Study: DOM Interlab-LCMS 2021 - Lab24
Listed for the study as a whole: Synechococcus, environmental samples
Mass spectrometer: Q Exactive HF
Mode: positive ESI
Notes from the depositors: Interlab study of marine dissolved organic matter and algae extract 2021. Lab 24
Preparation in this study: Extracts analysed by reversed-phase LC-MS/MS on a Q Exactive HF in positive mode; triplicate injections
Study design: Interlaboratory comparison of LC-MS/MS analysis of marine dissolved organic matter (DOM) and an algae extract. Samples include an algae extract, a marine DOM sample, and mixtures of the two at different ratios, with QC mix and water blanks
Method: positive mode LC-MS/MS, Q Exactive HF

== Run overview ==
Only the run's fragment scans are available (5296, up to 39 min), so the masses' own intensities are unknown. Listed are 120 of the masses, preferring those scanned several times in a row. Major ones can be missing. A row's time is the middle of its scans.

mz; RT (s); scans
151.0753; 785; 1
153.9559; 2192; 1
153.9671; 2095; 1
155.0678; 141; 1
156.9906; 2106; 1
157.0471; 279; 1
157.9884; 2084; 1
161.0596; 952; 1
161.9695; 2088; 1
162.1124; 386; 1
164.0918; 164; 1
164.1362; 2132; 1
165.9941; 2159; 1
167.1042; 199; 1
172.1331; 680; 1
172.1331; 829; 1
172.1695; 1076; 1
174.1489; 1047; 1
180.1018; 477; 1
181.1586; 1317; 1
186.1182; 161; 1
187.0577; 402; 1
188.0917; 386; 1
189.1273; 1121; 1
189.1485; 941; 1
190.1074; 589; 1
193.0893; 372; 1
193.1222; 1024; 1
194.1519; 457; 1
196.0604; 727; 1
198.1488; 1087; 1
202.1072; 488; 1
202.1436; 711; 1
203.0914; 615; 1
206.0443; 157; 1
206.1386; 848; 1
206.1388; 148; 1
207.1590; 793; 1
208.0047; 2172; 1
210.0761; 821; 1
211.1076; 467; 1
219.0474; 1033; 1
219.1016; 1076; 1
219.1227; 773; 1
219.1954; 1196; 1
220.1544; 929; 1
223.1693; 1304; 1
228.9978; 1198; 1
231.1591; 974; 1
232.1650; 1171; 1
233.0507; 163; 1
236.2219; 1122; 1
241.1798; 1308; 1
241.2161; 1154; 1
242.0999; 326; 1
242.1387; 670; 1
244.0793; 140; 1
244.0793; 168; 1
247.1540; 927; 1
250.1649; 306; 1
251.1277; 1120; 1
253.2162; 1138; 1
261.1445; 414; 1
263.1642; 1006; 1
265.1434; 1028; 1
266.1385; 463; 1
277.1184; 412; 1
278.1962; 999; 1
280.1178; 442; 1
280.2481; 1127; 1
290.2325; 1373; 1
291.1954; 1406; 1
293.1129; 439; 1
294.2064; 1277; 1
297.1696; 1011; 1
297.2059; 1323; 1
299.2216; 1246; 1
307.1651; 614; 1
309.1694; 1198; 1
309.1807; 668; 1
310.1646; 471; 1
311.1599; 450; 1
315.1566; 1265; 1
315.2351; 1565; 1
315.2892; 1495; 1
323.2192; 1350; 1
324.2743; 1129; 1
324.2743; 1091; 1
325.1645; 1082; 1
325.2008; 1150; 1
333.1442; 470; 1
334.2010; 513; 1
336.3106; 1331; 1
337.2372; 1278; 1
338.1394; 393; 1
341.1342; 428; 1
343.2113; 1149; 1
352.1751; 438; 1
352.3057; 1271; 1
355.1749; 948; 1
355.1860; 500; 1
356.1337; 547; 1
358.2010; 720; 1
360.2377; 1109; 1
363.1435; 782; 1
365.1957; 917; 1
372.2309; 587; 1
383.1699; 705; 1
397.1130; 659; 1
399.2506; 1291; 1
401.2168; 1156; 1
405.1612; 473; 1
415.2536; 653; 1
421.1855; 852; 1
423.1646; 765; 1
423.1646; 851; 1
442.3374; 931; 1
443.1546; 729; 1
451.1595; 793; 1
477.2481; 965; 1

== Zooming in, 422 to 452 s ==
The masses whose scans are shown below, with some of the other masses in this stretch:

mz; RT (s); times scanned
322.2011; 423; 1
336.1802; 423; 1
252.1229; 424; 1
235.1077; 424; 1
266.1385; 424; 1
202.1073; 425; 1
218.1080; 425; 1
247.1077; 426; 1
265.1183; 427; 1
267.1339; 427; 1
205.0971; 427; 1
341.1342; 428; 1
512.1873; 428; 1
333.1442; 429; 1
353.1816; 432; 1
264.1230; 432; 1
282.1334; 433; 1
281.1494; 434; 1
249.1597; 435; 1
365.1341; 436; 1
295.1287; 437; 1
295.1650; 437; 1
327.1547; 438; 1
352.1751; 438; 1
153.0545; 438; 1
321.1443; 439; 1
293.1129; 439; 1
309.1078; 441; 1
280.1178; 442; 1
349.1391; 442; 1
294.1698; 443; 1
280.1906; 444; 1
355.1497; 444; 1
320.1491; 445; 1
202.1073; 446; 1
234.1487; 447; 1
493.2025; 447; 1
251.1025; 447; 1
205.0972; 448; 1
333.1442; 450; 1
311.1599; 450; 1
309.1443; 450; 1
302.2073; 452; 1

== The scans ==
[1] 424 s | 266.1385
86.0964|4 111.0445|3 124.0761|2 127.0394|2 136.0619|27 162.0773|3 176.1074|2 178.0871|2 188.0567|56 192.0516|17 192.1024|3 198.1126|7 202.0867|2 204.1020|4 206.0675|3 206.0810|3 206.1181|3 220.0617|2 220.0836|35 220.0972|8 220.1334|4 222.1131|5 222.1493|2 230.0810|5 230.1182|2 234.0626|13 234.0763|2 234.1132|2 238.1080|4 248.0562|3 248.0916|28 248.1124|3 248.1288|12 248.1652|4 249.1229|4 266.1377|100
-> Mass differences fit H2O to 248.1288, C2H6O to 220.0972. Ion formula probably C14H20NO4+. The call may need more than this one scan.

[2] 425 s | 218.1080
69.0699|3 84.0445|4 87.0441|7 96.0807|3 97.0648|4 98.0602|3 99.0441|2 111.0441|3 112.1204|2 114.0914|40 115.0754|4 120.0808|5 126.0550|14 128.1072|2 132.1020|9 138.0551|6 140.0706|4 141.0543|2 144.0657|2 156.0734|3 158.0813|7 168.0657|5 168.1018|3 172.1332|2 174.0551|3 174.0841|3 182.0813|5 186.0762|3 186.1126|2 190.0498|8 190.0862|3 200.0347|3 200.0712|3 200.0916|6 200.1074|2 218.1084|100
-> Small ions: 172.1332 C9H18NO2+. No confident formula. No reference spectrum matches.

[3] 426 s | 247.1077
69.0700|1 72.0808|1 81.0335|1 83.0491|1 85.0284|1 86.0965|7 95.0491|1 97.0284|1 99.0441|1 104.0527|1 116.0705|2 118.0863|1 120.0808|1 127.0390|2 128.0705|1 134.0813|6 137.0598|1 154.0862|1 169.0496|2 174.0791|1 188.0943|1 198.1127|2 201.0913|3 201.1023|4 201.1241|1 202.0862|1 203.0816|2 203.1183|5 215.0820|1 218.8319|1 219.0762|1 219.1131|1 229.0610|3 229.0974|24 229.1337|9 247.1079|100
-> Mass differences fit H2O to 229.0974, CO2 to 203.1183, CH2O2 to 201.1023. Assigned ions: 229.0974 C13H13N2O2+, 203.1183 C12H15N2O+, 203.0816 C11H11N2O2+, 201.1023 C12H13N2O+, 127.0390 C6H7O3+, 116.0705 C5H10NO2+. Likely formula C13H14N2O3 ([M+H]+, ion C13H15N2O3+).

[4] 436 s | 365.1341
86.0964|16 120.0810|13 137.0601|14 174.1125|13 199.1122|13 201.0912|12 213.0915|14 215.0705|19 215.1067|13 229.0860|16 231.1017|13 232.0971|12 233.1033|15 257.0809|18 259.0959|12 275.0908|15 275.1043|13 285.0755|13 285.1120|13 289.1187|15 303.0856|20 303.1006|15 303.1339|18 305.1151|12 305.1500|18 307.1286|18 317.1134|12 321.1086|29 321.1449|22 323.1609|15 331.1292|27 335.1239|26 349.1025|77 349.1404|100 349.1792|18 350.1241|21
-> Reads as metal adduct ion.

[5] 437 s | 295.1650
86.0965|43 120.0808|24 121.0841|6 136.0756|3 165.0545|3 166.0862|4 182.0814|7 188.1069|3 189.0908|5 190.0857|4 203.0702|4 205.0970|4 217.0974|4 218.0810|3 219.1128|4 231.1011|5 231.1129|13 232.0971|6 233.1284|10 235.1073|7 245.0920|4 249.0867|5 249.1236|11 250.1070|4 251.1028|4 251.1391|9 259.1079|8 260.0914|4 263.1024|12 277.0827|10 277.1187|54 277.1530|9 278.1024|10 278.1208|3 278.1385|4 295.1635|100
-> Mass differences fit C2H6O to 249.1236. Ion formula probably C15H23N2O4+. This ion alone may not settle the call.

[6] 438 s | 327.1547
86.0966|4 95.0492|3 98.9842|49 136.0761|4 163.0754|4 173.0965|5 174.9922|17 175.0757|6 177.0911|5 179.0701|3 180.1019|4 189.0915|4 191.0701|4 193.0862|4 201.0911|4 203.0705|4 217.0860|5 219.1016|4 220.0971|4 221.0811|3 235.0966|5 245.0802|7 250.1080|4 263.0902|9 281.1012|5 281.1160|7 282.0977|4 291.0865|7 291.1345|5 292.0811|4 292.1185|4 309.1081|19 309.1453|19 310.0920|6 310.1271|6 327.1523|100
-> Reads as metal adduct ion.

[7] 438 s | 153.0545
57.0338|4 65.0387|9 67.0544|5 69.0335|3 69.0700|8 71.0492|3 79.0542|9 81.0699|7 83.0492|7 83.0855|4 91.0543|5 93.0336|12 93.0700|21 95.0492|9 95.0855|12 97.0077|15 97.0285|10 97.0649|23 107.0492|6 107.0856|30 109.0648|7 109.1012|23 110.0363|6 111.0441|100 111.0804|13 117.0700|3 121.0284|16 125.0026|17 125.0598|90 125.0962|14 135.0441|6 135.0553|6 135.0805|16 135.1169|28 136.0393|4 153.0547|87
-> Mass differences fit CO to 125.0598, CH4O to 121.0284, C2H2O to 111.0441, C2H4O2 to 93.0336. Fragments: 125.0598 C7H9O2+, 111.0441 C6H7O2+, 97.0649 C6H9O+. Likely formula C8H8O3 ([M+H]+, ion C8H9O3+).

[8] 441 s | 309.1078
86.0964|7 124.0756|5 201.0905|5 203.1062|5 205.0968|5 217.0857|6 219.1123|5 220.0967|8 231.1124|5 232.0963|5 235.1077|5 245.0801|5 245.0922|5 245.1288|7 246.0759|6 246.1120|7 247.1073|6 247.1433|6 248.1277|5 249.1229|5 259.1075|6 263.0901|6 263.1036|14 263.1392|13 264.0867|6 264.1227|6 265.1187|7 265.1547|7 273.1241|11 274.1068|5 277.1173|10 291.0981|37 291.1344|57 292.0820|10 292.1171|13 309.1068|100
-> Mass differences fit NH3 to 292.0820, H2O to 291.0981, CO2 to 265.1187, CH2O2 to 263.1036. Peaks explained: 292.0820 C14H14NO6+, 291.0981 C14H15N2O5+, 265.1187 C13H17N2O4+, 263.1036 C13H15N2O4+, 220.0967 C12H14NO3+, 86.0964 C5H12N+. Ion formula probably C14H17N2O6+.

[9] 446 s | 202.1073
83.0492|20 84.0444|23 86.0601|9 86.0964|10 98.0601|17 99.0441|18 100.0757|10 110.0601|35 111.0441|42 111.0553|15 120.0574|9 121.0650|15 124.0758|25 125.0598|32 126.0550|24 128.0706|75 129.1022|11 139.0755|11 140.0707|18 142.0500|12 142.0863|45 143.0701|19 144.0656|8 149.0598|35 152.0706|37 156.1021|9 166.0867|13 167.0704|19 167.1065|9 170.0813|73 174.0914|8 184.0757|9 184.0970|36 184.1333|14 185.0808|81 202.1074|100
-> Fragments: 185.0808 C9H13O4+, 170.0813 C8H12NO3+, 142.0863 C7H12NO2+, 128.0706 C6H10NO2+. The ion is C9H16NO4+.

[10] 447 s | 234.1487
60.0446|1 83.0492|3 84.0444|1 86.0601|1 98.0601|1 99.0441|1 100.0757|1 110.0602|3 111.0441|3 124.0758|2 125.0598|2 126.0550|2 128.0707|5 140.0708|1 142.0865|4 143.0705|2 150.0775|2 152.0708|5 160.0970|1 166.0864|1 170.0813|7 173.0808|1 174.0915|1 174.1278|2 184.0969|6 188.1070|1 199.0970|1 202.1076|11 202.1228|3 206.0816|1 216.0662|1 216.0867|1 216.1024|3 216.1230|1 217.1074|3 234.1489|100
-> Mass differences fit CH4O to 202.1228, C2H6O to 188.1070, C2H4O2 to 174.1278. Fragment formulas: 152.0708 C8H10NO2+, 142.0865 C7H12NO2+, 128.0707 C6H10NO2+, 110.0602 C6H8NO+. The ion is C14H20NO2+.

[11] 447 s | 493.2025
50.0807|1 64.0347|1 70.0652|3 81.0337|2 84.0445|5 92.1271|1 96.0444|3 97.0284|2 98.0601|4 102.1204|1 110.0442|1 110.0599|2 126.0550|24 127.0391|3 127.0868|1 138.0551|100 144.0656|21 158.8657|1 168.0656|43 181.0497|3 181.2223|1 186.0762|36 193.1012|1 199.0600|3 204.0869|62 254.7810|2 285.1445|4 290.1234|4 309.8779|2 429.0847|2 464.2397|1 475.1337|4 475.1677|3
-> Peaks explained: 204.0869 C8H14NO5+, 186.0762 C8H12NO4+, 168.0656 C8H10NO3+, 144.0656 C6H10NO3+, 138.0551 C7H8NO2+, 126.0550 C6H8NO2+. Likely formula C20H32N2O12 ([M+H]+, ion C20H33N2O12+). Class: Organooxygen compounds.

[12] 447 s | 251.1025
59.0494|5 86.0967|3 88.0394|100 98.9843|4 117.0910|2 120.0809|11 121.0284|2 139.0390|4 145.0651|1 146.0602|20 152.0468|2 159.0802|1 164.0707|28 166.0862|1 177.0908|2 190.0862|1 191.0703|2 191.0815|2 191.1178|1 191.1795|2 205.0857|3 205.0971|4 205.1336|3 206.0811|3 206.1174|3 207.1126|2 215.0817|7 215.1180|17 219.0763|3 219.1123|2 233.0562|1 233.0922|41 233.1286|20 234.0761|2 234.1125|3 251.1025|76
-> Fragments: 233.0922 C12H13N2O3+, 88.0394 C3H6NO2+. The ion is C12H15N2O4+.

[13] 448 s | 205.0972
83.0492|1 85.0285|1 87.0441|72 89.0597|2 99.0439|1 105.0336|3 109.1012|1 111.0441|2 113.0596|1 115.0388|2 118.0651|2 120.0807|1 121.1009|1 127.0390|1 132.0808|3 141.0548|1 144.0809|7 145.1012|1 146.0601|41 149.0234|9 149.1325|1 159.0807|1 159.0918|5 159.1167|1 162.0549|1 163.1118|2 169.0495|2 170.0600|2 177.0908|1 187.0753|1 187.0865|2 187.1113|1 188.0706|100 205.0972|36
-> Assigned ions: 188.0706 C11H10NO2+, 146.0601 C9H8NO+, 144.0809 C10H10N+. Formula C11H12N2O2, ion [M+H]+. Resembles Tryptophan (NC(Cc1c[nH]c2ccccc12)C(=O)O) but not peak for peak; possibly an isomer. Alternative with the same formula: O=C(O)CNCc1c[nH]c2ccccc12.

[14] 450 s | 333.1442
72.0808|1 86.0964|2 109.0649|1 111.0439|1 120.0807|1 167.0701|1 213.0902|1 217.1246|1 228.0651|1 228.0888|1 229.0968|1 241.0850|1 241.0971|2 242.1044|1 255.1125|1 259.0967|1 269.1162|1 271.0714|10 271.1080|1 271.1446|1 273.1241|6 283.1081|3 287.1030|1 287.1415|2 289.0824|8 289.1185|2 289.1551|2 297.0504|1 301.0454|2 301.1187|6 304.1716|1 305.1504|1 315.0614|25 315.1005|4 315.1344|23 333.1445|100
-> Mass differences fit H2O to 315.1344, CH4O to 301.1187, C2H4O2 to 273.1241. Assigned ions: 315.1344 C17H19N2O4+, 289.0824 C14H13N2O5+, 271.0714 C14H11N2O4+. Likely formula C17H20N2O5 ([M+H]+, ion C17H21N2O5+).

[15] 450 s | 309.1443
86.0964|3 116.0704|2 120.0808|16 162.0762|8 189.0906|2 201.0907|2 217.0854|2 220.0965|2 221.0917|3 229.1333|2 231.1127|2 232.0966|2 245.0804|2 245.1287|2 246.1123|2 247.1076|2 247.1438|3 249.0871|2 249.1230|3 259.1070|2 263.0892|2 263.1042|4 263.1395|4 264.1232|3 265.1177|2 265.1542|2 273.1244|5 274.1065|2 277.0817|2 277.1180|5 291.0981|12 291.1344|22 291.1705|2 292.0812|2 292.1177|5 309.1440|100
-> The ion is C15H21N2O5+. This ion alone may not settle the call.

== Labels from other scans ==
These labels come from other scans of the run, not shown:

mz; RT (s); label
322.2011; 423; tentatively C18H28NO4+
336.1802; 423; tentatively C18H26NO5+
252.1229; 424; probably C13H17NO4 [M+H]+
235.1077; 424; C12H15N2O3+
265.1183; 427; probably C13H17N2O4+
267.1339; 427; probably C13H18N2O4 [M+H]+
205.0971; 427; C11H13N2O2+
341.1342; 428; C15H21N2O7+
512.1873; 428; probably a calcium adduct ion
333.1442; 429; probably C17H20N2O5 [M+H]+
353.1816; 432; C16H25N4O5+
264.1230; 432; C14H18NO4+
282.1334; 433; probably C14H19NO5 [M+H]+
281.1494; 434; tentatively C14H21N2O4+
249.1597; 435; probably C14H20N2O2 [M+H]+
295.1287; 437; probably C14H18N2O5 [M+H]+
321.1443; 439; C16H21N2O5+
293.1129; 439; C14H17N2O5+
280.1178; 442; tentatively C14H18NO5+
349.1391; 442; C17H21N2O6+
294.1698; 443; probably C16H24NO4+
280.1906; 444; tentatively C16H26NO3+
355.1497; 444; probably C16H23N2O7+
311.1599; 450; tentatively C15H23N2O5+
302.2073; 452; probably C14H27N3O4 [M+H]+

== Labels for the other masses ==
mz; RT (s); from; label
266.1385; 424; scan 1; tentatively C14H20NO4+
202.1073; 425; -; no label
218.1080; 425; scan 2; no label
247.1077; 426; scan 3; probably C13H14N2O3 [M+H]+
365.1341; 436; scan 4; probably a metal adduct ion
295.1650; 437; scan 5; tentatively C15H23N2O4+
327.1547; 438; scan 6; probably a metal adduct ion
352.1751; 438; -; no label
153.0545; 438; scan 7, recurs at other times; probably C8H8O3 [M+H]+ (perhaps background, or a peak's tail)
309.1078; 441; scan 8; tentatively C14H17N2O6+
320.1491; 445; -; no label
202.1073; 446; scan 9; C9H16NO4+
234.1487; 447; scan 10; probably C14H20NO2+
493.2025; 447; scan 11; probably C20H32N2O12 [M+H]+
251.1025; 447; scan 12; C12H15N2O4+
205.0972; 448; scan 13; tentatively Tryptophan or an isomer, C11H12N2O2 [M+H]+
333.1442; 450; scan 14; probably C17H20N2O5 [M+H]+
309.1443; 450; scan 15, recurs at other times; probably C15H21N2O5+ (perhaps background, or a peak's tail)